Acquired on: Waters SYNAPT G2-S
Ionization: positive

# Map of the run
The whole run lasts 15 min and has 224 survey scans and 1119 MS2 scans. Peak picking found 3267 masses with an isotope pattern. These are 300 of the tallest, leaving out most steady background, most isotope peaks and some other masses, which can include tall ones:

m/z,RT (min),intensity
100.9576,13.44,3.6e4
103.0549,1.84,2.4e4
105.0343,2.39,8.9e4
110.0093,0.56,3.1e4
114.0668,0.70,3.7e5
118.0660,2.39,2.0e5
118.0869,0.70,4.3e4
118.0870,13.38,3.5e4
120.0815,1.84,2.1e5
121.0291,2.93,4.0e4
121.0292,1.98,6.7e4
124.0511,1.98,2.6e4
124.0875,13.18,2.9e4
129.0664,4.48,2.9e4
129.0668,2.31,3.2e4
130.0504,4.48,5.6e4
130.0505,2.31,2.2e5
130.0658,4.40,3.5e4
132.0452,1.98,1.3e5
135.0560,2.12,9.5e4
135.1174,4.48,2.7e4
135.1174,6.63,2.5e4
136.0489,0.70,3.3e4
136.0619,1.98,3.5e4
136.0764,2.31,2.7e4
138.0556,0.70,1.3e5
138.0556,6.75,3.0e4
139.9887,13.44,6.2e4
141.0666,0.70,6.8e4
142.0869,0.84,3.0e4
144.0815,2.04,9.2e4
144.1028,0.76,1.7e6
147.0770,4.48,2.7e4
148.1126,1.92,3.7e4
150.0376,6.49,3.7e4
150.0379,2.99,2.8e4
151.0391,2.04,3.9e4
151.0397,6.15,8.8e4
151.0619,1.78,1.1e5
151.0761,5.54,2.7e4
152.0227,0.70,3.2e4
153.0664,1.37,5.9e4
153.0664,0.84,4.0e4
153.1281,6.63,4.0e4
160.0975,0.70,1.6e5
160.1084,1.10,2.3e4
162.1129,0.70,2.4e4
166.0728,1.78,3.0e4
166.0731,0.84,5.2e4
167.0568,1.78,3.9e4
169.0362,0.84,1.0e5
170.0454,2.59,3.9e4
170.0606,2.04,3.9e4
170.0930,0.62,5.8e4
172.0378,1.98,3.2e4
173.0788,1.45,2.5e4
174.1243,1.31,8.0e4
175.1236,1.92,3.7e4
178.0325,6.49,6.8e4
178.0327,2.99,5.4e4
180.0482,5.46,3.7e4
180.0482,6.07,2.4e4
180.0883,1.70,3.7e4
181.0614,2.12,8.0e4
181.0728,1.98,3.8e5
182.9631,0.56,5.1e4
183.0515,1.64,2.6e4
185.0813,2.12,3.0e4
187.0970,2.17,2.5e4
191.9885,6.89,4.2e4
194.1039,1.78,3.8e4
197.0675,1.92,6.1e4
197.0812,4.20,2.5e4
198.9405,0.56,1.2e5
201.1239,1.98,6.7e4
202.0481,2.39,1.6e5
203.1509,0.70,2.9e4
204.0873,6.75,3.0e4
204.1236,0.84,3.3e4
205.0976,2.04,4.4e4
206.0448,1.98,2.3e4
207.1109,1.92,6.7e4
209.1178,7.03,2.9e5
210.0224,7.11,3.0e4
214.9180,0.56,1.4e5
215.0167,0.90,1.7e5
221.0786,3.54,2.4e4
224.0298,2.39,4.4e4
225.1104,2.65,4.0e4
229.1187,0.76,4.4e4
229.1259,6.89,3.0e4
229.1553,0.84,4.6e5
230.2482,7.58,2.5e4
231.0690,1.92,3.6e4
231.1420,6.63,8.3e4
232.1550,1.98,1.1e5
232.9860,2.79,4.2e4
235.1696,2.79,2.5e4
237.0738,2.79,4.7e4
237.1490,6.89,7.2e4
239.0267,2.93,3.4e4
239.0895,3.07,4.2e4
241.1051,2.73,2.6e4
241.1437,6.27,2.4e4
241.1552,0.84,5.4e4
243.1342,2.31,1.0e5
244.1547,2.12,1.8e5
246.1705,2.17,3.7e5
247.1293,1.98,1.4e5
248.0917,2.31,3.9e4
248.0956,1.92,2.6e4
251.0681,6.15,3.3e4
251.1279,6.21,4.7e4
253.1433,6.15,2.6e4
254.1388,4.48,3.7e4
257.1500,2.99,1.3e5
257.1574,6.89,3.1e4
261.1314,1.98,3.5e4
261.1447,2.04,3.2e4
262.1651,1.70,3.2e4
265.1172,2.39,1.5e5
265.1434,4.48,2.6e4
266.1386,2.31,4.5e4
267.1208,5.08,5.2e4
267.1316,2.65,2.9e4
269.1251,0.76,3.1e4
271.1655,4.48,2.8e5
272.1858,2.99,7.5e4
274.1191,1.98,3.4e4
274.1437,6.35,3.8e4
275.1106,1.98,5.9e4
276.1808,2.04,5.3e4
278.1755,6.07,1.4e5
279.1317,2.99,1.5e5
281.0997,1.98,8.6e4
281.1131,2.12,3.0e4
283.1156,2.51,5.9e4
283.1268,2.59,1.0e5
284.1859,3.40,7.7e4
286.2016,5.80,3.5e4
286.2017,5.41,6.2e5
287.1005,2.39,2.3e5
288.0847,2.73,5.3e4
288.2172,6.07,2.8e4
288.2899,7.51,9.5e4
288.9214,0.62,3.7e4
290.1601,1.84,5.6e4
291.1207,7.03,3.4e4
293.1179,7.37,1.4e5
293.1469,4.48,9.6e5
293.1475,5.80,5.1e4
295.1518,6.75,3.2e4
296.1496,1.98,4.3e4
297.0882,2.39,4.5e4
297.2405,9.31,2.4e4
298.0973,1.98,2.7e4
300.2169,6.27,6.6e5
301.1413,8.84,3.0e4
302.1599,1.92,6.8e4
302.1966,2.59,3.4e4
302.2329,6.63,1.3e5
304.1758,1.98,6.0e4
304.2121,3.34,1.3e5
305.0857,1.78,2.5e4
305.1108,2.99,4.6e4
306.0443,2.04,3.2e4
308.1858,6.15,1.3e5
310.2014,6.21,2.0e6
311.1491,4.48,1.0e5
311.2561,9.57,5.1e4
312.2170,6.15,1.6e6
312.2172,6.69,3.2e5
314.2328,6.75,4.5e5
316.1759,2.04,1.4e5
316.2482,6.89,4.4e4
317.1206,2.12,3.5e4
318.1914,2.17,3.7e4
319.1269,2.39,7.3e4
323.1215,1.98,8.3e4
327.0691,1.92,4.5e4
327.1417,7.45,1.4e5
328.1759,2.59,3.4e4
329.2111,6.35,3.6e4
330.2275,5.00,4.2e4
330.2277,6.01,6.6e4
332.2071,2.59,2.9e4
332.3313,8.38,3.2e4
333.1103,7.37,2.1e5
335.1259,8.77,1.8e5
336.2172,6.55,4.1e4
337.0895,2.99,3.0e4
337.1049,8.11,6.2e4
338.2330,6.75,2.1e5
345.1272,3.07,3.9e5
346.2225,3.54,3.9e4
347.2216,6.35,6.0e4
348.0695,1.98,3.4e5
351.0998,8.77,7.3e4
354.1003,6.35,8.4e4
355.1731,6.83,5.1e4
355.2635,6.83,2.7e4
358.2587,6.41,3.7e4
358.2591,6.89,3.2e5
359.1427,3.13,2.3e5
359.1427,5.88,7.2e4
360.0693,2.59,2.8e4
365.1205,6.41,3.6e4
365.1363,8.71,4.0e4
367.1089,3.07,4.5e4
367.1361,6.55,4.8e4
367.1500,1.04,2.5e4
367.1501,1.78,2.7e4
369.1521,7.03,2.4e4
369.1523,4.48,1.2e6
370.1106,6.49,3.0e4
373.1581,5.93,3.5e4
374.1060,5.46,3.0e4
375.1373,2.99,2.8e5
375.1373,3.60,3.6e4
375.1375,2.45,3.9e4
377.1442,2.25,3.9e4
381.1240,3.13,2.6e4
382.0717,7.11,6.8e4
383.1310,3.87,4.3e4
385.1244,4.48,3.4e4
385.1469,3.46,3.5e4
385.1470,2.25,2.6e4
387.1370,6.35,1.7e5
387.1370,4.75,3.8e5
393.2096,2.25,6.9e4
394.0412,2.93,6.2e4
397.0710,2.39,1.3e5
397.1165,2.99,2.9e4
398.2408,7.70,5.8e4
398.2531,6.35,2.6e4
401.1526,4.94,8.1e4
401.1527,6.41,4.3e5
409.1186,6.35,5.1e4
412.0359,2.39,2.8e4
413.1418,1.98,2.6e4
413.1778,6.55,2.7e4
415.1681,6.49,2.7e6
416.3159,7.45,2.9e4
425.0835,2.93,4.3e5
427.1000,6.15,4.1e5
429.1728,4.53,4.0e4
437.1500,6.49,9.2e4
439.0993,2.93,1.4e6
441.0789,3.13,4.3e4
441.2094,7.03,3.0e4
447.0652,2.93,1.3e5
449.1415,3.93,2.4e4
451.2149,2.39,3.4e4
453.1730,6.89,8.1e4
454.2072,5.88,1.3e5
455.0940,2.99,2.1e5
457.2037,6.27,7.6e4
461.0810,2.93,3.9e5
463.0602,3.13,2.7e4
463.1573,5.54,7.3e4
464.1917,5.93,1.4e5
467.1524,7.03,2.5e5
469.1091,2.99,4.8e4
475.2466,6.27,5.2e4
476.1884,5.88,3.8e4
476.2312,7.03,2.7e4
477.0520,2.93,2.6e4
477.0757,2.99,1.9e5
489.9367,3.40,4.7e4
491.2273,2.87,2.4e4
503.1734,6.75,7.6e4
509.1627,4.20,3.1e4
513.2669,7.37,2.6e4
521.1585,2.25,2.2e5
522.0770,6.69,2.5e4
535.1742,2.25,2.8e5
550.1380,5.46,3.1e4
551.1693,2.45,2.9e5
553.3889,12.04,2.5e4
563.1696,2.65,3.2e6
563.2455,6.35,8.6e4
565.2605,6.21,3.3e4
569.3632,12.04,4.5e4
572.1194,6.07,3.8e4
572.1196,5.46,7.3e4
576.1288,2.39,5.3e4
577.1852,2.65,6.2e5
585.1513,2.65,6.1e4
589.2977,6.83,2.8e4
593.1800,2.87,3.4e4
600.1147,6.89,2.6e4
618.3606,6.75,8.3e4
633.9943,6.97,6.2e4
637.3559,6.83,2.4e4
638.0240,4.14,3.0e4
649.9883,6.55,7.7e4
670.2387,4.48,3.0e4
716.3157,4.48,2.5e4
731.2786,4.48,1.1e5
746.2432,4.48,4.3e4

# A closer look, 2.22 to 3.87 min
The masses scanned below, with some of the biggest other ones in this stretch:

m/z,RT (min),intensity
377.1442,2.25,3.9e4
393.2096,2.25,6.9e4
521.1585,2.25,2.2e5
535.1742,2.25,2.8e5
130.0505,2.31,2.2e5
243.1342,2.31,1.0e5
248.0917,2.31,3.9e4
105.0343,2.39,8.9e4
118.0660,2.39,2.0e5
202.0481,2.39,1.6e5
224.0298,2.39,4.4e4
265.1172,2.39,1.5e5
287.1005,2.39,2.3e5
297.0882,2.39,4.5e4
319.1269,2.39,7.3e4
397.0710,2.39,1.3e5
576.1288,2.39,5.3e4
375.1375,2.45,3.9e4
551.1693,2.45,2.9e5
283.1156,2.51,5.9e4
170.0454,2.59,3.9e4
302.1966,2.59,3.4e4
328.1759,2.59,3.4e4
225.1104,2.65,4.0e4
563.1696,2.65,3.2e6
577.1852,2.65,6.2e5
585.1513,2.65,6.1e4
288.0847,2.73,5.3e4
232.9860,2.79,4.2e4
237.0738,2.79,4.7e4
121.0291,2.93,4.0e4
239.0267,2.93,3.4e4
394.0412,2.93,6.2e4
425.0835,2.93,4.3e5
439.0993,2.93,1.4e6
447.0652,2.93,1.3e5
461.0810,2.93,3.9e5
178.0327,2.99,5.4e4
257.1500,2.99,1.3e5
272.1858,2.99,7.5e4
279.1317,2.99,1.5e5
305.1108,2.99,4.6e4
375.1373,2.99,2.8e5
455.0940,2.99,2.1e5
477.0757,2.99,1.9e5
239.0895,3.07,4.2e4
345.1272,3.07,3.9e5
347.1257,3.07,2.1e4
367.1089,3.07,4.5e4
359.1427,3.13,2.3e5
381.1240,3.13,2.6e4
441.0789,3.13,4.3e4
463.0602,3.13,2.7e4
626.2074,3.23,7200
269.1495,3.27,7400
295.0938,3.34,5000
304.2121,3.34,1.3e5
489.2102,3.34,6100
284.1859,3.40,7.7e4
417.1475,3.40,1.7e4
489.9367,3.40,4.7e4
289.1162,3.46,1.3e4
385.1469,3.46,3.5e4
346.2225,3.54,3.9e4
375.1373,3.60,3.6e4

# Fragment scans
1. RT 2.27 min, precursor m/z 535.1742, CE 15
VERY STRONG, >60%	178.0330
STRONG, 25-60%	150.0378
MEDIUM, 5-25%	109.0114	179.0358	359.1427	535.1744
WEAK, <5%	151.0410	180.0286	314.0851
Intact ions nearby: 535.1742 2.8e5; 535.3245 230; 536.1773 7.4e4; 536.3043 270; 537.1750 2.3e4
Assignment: C25H31N2O9S+; most likely C25H30N2O9S as [M+H]+. No structure assigned. Likely class: Benzothiazepines.
Annotated peaks:
  109.0114 C6H5S+
  150.0378 C8H8NS+
  178.0330 C9H8NOS+
  359.1427 C19H23N2O3S+
  535.1744 C25H31N2O9S+ precursor
Chance of each structure for C25H30N2O9S [M+H]+:
  CN(C)CCN1C(=O)C(OC2OC(C(=O)O)C(O)C(O)C2O)C(c2ccc(O)cc2)Sc2ccccc21 (in silico) 0.16
  none of these 0.84

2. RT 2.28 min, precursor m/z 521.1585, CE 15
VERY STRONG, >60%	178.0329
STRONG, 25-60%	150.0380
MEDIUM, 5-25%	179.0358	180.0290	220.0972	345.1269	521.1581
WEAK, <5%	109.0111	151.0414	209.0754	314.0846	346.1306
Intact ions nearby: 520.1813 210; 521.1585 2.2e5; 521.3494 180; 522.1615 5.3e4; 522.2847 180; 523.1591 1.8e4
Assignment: C24H29N2O9S+; most likely C24H28N2O9S as [M+H]+. No structure assigned.
Annotated peaks:
  109.0111 C6H5S+
  150.0380 C8H8NS+
  178.0329 C9H8NOS+
  180.0290 C8H6NO4+
  220.0972 C12H14NO3+
  345.1269 C18H21N2O3S+
  521.1581 C24H29N2O9S+ precursor
Chance of each structure for C24H28N2O9S [M+H]+:
  CNCCN1C(=O)C(OC2OC(C(=O)O)C(O)C(O)C2O)C(c2ccc(O)cc2)Sc2ccccc21 (in silico) 0.20
  CNCCN1C(=O)C(O)C(c2ccc(OC3OC(C(=O)O)C(O)C(O)C3O)cc2)Sc2ccccc21 (in silico) 0.04
  none of these 0.76

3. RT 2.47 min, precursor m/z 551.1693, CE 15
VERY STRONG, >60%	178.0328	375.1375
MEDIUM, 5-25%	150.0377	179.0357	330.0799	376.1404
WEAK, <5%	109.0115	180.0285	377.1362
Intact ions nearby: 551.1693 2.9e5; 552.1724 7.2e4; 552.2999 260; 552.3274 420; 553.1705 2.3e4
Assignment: Losses from the precursor: C6H8O6 to 375.1375. Tentative formulas, best first: C25H31N2O10S+, score 0.15.

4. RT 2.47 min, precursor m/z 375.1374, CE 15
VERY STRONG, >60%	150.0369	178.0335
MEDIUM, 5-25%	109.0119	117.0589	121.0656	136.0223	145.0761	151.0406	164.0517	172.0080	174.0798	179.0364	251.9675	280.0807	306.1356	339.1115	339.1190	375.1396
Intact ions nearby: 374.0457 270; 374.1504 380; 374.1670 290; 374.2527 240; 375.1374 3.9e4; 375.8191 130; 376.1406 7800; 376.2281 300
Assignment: Tentative formulas, best first: C19H23N2O4S+, score 0.57. If right, neutral C19H22N2O4S, [M+H]+. Under C19H23N2O4S+: fragments: 339.1190 C19H19N2O2S+, 280.0807 C17H14NOS+, 178.0335 C9H8NOS+, 164.0517 C9H10NS+, 150.0369 C8H8NS+, 145.0761 C9H9N2+, 136.0223 C7H6NS+, 121.0656 C8H9O+, 109.0119 C6H5S+.

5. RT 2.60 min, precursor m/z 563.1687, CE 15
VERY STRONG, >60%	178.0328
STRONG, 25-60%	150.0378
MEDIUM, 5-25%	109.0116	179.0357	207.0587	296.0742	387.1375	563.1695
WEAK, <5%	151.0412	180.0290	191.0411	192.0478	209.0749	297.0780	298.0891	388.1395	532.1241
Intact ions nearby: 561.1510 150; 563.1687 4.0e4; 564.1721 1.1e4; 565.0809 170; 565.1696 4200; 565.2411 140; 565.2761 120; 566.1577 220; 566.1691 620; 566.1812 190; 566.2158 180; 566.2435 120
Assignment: Tentative formulas, best first: C26H31N2O10S+, score 0.10.

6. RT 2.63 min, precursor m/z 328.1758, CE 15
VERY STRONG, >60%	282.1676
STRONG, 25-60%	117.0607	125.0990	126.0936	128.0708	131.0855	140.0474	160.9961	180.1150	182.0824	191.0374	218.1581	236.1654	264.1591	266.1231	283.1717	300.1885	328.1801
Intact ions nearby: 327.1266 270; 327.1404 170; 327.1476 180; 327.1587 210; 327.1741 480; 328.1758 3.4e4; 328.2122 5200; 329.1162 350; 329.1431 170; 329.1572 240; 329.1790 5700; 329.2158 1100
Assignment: Ion formula probably C16H26NO6+.

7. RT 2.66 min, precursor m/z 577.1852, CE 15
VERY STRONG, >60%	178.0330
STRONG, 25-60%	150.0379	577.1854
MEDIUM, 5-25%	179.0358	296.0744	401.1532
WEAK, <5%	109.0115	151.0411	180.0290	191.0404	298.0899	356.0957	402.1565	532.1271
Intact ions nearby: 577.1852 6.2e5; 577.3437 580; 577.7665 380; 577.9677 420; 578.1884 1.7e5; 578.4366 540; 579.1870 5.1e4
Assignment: C27H33N2O10S+; most likely C27H32N2O10S as [M+H]+. No structure assigned.
Annotated peaks:
  109.0115 C6H5S+
  150.0379 C8H8NS+
  178.0330 C9H8NOS+
  401.1532 C21H25N2O4S+
  577.1854 C27H33N2O10S+ precursor
Chance of each structure for C27H32N2O10S [M+H]+:
  CC(=O)OC1C(=O)N(CCN(C)C)c2ccccc2SC1c1ccc(OC2OC(C(=O)O)C(O)C(O)C2O)cc1 (in silico) 0.21
  none of these 0.79

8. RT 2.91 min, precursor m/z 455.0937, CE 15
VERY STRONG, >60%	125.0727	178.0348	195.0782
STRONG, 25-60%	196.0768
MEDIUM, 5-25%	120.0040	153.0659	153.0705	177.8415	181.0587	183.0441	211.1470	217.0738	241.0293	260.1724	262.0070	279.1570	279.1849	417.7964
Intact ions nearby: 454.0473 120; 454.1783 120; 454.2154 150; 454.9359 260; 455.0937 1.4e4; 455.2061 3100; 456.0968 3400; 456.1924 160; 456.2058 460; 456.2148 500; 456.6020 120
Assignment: C19H23N2O7S2+; most likely C19H22N2O7S2 as [M+H]+. No structure assigned. A better scan would help confirm this.
Annotated peaks:
  153.0659 C7H9N2O2+
  195.0782 C9H11N2O3+
  196.0768 C13H10NO+
  211.1470 C16H19+
  262.0070 C5H12NO7S2+
  279.1570 C16H23O4+

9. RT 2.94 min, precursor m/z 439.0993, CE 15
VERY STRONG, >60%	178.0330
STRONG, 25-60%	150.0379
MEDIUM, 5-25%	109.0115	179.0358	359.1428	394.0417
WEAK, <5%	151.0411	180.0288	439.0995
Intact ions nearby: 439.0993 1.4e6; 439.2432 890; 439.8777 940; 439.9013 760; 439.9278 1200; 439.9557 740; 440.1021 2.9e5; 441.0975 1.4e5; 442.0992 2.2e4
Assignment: C19H23N2O6S2+; most likely C19H22N2O6S2 as [M+H]+. No structure assigned.
Annotated peaks:
  109.0115 C6H5S+
  150.0379 C8H8NS+
  178.0330 C9H8NOS+
  359.1428 C19H23N2O3S+ (SO3 lost)
  394.0417 C17H16NO6S2+ (C2H7N lost)
  439.0995 C19H23N2O6S2+ precursor
Chance of each structure for C19H22N2O6S2 [M+H]+:
  CN(C)CCN1C(=O)C(OS(=O)(=O)O)C(c2ccc(O)cc2)Sc2ccccc21 (in silico) 0.18
  CN(C)CCN1C(=O)C(O)C(c2ccc(OS(=O)(=O)O)cc2)Sc2ccccc21 (in silico) 0.03
  none of these 0.79

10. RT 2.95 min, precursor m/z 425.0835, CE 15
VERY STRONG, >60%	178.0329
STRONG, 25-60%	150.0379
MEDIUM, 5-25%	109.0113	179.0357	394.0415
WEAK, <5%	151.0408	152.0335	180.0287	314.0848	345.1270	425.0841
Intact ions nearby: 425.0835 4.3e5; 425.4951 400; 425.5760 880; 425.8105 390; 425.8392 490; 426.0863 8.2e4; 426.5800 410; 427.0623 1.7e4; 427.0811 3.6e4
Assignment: C18H21N2O6S2+; most likely C18H20N2O6S2 as [M+H]+. No structure assigned.
Annotated peaks:
  109.0113 C6H5S+
  150.0379 C8H8NS+
  178.0329 C9H8NOS+
  180.0287 C8H6NO4+
  394.0415 C17H16NO6S2+ (CH5N lost)
  425.0841 C18H21N2O6S2+ precursor
Chance of each structure for C18H20N2O6S2 [M+H]+:
  CNCCN1C(=O)C(OS(=O)(=O)O)C(c2ccc(O)cc2)Sc2ccccc21 (in silico) 0.20
  CNCCN1C(=O)C(O)C(c2ccc(OS(=O)(=O)O)cc2)Sc2ccccc21 (in silico) 0.03
  none of these 0.77

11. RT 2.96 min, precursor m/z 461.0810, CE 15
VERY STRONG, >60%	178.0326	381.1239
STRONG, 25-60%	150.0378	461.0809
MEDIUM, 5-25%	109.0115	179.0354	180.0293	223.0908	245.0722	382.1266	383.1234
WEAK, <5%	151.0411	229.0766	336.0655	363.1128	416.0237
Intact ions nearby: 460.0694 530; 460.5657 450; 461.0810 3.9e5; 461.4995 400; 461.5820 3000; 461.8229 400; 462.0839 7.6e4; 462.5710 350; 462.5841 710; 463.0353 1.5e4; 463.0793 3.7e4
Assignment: Appears at about the same time as scan 9, and together they fit one molecule, C19H22N2O6S2, as [M+H]+ there and [M+Na]+ here. The ion is then C19H22N2NaO6S2+.
Annotated peaks:
  109.0115 C6H5S+
  150.0378 C8H8NS+
  180.0293 C8H6NO4+
  363.1128 C19H20N2NaO2S+ (H2O4S lost)
  381.1239 C19H22N2NaO3S+ (SO3 lost)
  383.1234 C18H20N2NaO6+ (CH2S2 lost)
  461.0809 C19H22N2NaO6S2+ precursor

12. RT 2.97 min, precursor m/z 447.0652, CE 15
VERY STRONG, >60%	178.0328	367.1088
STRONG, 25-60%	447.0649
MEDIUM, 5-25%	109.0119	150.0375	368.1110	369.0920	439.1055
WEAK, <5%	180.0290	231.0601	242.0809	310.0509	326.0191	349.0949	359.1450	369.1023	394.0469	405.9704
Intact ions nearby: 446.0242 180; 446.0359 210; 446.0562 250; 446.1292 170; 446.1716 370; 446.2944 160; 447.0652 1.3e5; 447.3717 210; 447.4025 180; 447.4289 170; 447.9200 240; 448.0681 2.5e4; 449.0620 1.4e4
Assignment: Elutes with scan 10, and together they fit one molecule, C18H20N2O6S2, as [M+H]+ there and [M+Na]+ here. That would make the ion C18H20N2NaO6S2+.
Annotated peaks:
  150.0375 C8H8NS+
  367.1088 C18H20N2NaO3S+ (SO3 lost)
  447.0649 C18H20N2NaO6S2+ precursor

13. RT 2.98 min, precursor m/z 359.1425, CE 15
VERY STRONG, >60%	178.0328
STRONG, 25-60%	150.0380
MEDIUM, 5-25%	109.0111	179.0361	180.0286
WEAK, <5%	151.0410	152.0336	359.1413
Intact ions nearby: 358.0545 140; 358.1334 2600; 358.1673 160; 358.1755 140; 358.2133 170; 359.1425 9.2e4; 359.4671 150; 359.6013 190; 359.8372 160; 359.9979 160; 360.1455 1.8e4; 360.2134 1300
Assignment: C19H23N2O3S+; most likely C19H22N2O3S as [M+H]+. No structure assigned.
Annotated peaks:
  109.0111 C6H5S+
  150.0380 C8H8NS+
  178.0328 C9H8NOS+
  359.1413 C19H23N2O3S+ precursor
Chance of each structure for C19H22N2O3S [M+H]+:
  Deacetyl-O-demethyldiltiazem, CN(C)CCN1C(=O)C(O)C(c2ccc(O)cc2)Sc2ccccc21 0.50
  CNCCN1C(=O)C(O)C(c2ccc(OC)cc2)Sc2ccccc21 0.10
  none of these 0.40

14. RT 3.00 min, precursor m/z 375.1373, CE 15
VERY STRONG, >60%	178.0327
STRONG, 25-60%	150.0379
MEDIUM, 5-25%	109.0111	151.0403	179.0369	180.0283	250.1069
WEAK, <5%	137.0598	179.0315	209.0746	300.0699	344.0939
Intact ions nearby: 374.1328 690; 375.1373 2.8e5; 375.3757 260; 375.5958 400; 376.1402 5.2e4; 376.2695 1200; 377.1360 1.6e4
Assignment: C19H23N2O4S+; most likely C19H22N2O4S as [M+H]+. No structure assigned.
Annotated peaks:
  109.0111 C6H5S+
  150.0379 C8H8NS+
  178.0327 C9H8NOS+
  180.0283 C8H6NO4+
  250.1069 C13H16NO4+

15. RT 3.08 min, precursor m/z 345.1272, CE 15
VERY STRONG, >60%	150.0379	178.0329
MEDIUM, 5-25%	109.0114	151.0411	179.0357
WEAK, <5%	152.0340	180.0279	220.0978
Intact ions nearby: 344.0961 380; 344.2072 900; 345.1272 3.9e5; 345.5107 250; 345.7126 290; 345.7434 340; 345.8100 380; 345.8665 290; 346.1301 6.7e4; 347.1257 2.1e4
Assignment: [M+H]+ of C18H20N2O3S, probably CNCCN1C(=O)C(O)C(c2ccc(O)cc2)Sc2ccccc21.
Annotated peaks:
  109.0114 C6H5S+
  150.0379 C8H8NS+
  178.0329 C9H8NOS+
Chance of each structure for C18H20N2O3S [M+H]+:
  CNCCN1C(=O)C(O)C(c2ccc(O)cc2)Sc2ccccc21 0.72
  none of these 0.28

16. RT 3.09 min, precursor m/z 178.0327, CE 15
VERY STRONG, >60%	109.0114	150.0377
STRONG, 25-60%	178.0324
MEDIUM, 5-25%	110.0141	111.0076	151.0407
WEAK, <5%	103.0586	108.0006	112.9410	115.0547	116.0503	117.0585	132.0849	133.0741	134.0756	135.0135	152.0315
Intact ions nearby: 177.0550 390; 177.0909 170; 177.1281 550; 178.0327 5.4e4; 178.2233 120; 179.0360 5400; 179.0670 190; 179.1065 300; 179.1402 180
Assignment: Appears at about the same time as scan 15, which has this ion among its fragments, so it may be a piece broken off in the ion source. Without that clue: C9H8NOS+; most likely C9H7NOS as [M+H]+. No structure assigned. Likely class: Benzothiazoles.
Annotated peaks:
  109.0114 C6H5S+ (C3H3NO lost)
  150.0377 C8H8NS+ (CO lost)
  178.0324 C9H8NOS+ precursor
Chance of each structure for C9H7NOS [M+H]+:
  2-methyl-1,3-benzothiazole-5-carbaldehyde, Cc1nc2cc(C=O)ccc2s1 0.18
  2-methyl-1,3-benzothiazole-6-carbaldehyde, Cc1nc2ccc(C=O)cc2s1 0.08
  2-methyl-1,3-benzothiazole-7-carbaldehyde, Cc1nc2cccc(C=O)c2s1 0.03
  none of these 0.71

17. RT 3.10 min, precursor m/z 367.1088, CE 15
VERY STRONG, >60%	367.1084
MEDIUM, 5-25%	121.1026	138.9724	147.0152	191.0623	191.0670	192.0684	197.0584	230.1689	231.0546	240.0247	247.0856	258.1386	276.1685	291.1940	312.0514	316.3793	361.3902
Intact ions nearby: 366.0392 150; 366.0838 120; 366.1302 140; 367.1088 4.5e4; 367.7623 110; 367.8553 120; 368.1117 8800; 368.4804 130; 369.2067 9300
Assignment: Comes out with scan 15, and together they fit one molecule, C18H20N2O3S, as [M+H]+ there and [M+Na]+ here. [M+Na]+ of C18H20N2O3S; best candidate, uncertain: CNCCN1C(=O)C(O)C(c2ccc(O)cc2)Sc2ccccc21. This ion alone may not settle the call.
Annotated peaks:
  121.1026 C9H13+
  147.0152 C5H4N2NaO2+
  191.0670 C9H12NaO3+
  192.0684 C7H14NO3S+
  367.1084 C18H20N2NaO3S+ precursor

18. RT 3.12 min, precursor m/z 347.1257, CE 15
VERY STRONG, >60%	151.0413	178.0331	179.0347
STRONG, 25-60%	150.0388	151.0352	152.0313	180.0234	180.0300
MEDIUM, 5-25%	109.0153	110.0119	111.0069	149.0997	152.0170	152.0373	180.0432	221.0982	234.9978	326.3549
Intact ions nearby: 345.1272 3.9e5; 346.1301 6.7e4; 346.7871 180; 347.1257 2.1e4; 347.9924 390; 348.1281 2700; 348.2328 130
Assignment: Tentative formulas, best first: C14H23N2O6S+, score 0.14.

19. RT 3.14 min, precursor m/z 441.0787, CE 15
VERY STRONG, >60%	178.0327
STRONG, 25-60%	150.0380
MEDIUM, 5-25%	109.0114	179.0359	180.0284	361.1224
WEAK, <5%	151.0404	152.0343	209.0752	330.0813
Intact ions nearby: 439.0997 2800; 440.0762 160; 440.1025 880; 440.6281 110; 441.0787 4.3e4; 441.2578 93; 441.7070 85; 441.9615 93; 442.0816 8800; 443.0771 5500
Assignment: Losses from the precursor: SO3 to 361.1224. Tentative formulas, best first: C18H21N2O7S2+, score 0.15.

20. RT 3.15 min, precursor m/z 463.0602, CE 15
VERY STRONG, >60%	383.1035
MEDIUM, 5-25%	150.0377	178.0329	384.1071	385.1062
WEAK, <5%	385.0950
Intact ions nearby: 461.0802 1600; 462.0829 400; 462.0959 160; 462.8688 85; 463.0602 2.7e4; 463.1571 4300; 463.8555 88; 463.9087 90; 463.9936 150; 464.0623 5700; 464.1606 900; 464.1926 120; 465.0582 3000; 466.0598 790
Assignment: Losses from the precursor: SO3 to 383.1035. Tentative formulas, best first: C18H20N2NaO7S2+, score 0.28.

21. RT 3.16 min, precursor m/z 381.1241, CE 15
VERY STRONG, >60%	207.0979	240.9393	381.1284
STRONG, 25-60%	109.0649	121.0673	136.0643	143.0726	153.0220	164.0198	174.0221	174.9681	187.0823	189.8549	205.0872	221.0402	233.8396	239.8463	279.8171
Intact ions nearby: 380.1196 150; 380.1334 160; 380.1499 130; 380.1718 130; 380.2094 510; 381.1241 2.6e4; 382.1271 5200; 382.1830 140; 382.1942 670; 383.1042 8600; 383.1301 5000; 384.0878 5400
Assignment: Comes out with scan 13, and the two masses fit one molecule, C19H22N2O3S, as [M+H]+ there and [M+Na]+ here. That would make the ion C19H22N2NaO3S+.
Annotated peaks:
  109.0649 C7H9O+
  121.0673 C5H13OS+
  174.0221 C6H8NO3S+
  205.0872 C12H13O3+
  207.0979 C10H16NaO3+
  221.0402 C13H10NaS+
  381.1284 C19H22N2NaO3S+ precursor

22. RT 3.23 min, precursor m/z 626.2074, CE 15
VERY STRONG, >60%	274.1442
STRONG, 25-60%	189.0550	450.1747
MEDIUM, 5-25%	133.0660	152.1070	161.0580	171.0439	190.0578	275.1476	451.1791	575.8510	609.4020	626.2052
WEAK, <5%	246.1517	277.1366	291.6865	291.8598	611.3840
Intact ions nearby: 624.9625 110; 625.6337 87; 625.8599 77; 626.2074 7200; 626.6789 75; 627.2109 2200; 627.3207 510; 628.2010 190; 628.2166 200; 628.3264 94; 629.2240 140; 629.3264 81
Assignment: C28H36NO15+; most likely C28H35NO15 as [M+H]+. No structure assigned.
Annotated peaks:
  133.0660 C9H9O+
  152.1070 C9H14NO+
  171.0439 C11H7O2+
  189.0550 C11H9O3+
  274.1442 C16H20NO3+
  450.1747 C22H28NO9+
  626.2052 C28H36NO15+ precursor

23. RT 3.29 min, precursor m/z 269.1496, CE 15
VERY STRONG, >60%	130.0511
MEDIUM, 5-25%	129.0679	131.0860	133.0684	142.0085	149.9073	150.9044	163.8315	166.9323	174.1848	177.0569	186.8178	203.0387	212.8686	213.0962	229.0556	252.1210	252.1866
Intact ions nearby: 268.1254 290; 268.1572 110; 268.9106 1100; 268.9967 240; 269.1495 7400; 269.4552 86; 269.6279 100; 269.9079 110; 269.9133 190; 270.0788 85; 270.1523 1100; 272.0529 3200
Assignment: Ion formula probably C13H21N2O4+. Likely class: Carboxylic acids and derivatives.
Annotated peaks:
  130.0511 C5H8NO3+
  131.0860 C10H11+
  252.1210 C13H18NO4+ (NH3 lost)

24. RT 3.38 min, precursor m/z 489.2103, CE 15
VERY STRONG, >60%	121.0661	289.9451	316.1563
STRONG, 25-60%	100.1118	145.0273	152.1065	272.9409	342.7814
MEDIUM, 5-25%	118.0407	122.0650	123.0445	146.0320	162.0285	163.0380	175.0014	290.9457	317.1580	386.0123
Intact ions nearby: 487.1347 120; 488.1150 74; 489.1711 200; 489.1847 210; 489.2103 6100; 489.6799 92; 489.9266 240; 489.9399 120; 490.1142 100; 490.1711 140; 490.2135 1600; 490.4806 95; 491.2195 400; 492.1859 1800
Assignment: Low-mass fragments fit 121.0661 C8H9O+, 100.1118 C6H14N+.

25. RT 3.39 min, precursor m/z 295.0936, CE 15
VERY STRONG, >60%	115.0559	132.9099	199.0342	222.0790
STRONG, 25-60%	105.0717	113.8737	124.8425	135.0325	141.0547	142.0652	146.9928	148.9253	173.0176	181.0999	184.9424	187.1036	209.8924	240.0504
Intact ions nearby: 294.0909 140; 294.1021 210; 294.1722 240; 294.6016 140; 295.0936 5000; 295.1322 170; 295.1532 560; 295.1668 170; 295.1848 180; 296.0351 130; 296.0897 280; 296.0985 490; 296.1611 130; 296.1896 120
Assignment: Low-mass fragments fit 142.0652 C10H8N+.

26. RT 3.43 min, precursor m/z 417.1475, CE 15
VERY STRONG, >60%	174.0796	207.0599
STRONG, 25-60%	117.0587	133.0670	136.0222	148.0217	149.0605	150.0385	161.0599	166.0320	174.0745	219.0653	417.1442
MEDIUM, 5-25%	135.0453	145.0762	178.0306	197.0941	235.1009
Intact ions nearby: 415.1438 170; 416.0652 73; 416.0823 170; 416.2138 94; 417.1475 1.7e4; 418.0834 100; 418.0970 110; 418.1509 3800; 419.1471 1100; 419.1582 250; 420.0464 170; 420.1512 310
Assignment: Tentative formulas, best first: C21H25N2O5S+, score 0.38.

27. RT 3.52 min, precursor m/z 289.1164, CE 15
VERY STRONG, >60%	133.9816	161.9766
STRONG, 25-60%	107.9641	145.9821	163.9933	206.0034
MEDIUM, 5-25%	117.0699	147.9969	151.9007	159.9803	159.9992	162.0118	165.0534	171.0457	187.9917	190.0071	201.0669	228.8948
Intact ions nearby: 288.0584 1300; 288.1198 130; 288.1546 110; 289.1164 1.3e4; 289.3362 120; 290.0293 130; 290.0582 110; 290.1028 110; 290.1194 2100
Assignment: Low-mass fragments fit 117.0699 C9H9+.

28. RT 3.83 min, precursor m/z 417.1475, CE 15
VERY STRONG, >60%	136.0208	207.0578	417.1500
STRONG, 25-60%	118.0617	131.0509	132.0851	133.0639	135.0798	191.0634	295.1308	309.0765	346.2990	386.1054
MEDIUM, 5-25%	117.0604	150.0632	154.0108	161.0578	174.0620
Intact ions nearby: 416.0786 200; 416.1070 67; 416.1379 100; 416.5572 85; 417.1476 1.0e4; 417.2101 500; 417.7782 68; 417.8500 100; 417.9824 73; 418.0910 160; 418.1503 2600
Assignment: Losses from the precursor: CH5N to 386.1054.

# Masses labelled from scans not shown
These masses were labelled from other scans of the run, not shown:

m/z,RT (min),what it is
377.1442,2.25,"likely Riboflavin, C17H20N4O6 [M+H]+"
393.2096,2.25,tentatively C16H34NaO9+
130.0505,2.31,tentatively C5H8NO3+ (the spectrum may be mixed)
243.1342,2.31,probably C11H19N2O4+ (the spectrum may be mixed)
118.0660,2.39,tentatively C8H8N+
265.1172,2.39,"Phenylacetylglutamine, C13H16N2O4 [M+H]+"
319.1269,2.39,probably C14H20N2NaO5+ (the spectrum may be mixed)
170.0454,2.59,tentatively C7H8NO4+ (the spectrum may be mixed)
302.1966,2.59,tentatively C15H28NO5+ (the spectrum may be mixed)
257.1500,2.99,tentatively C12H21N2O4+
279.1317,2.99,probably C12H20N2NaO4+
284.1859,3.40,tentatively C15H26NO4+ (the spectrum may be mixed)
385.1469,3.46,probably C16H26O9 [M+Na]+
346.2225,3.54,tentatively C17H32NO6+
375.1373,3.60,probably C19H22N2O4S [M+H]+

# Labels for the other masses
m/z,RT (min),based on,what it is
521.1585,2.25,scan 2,probably C24H28N2O9S [M+H]+
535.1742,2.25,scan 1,probably C25H30N2O9S [M+H]+
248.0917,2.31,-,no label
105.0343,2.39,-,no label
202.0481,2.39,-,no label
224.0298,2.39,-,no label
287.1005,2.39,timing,probably [M+Na]+ of the molecule that gives 265.1172 (Phenylacetylglutamine)
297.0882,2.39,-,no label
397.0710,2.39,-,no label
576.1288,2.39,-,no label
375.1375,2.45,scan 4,no label
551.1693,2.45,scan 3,no label
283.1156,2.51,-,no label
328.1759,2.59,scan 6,tentatively C16H26NO6+
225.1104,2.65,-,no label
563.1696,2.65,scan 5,no label
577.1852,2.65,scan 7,probably C27H32N2O10S [M+H]+
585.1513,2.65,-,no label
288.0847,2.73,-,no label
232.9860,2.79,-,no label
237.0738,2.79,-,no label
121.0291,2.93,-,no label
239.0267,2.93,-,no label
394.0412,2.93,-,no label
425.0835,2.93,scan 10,probably C18H20N2O6S2 [M+H]+
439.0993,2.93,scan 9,probably C19H22N2O6S2 [M+H]+
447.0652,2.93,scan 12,probably C18H20N2O6S2 [M+Na]+
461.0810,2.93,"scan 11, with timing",probably [M+Na]+ of the molecule that gives 439.0993 (C19H22N2O6S2)
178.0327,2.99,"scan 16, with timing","C9H8NOS+, probably an in-source fragment of the molecule that gives 345.1272 (likely CNCCN1C(=O)C(O)C(c2ccc(O)cc2)Sc2ccccc21)"
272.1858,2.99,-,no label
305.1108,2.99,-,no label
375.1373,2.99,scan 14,probably C19H22N2O4S [M+H]+
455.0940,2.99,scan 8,probably C19H22N2O7S2 [M+H]+
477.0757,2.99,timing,probably [M+Na]+ of the molecule that gives 455.0940 (C19H22N2O7S2)
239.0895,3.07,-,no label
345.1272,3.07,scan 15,"likely CNCCN1C(=O)C(O)C(c2ccc(O)cc2)Sc2ccccc21, C18H20N2O3S [M+H]+"
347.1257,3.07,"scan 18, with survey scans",probably an isotope peak of 345.1272
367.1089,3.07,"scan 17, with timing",probably [M+Na]+ of the molecule that gives 345.1272 (likely CNCCN1C(=O)C(O)C(c2ccc(O)cc2)Sc2ccccc21)
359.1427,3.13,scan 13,probably C19H22N2O3S [M+H]+
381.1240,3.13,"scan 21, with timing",probably [M+Na]+ of the molecule that gives 359.1427 (C19H22N2O3S)
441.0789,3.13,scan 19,no label
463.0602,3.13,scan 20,no label
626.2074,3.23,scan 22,probably C28H35NO15 [M+H]+
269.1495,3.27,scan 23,tentatively C13H21N2O4+
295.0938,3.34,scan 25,no label
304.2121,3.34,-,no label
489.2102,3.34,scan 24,no label
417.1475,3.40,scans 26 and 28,no label
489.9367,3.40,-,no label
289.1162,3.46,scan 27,no label

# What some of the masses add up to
- At 2.39 min, 2 masses probably come from one molecule, Phenylacetylglutamine (C13H16N2O4): 265.1172 [M+H]+ and 287.1005 [M+Na]+.
- At 2.93 min, 2 masses probably come from one molecule, C19H22N2O6S2: 439.0993 [M+H]+ and 461.0810 [M+Na]+.
- At 2.99 min, 2 masses probably come from one molecule, C19H22N2O7S2: 455.0940 [M+H]+ and 477.0757 [M+Na]+.
- At 3.07 min, 3 masses probably come from one molecule, likely CNCCN1C(=O)C(O)C(c2ccc(O)cc2)Sc2ccccc21 (C18H20N2O3S): 345.1272 [M+H]+, 367.1089 [M+Na]+ and 178.0327 fragment.
- At 3.13 min, 2 masses probably come from one molecule, C19H22N2O3S: 359.1427 [M+H]+ and 381.1240 [M+Na]+.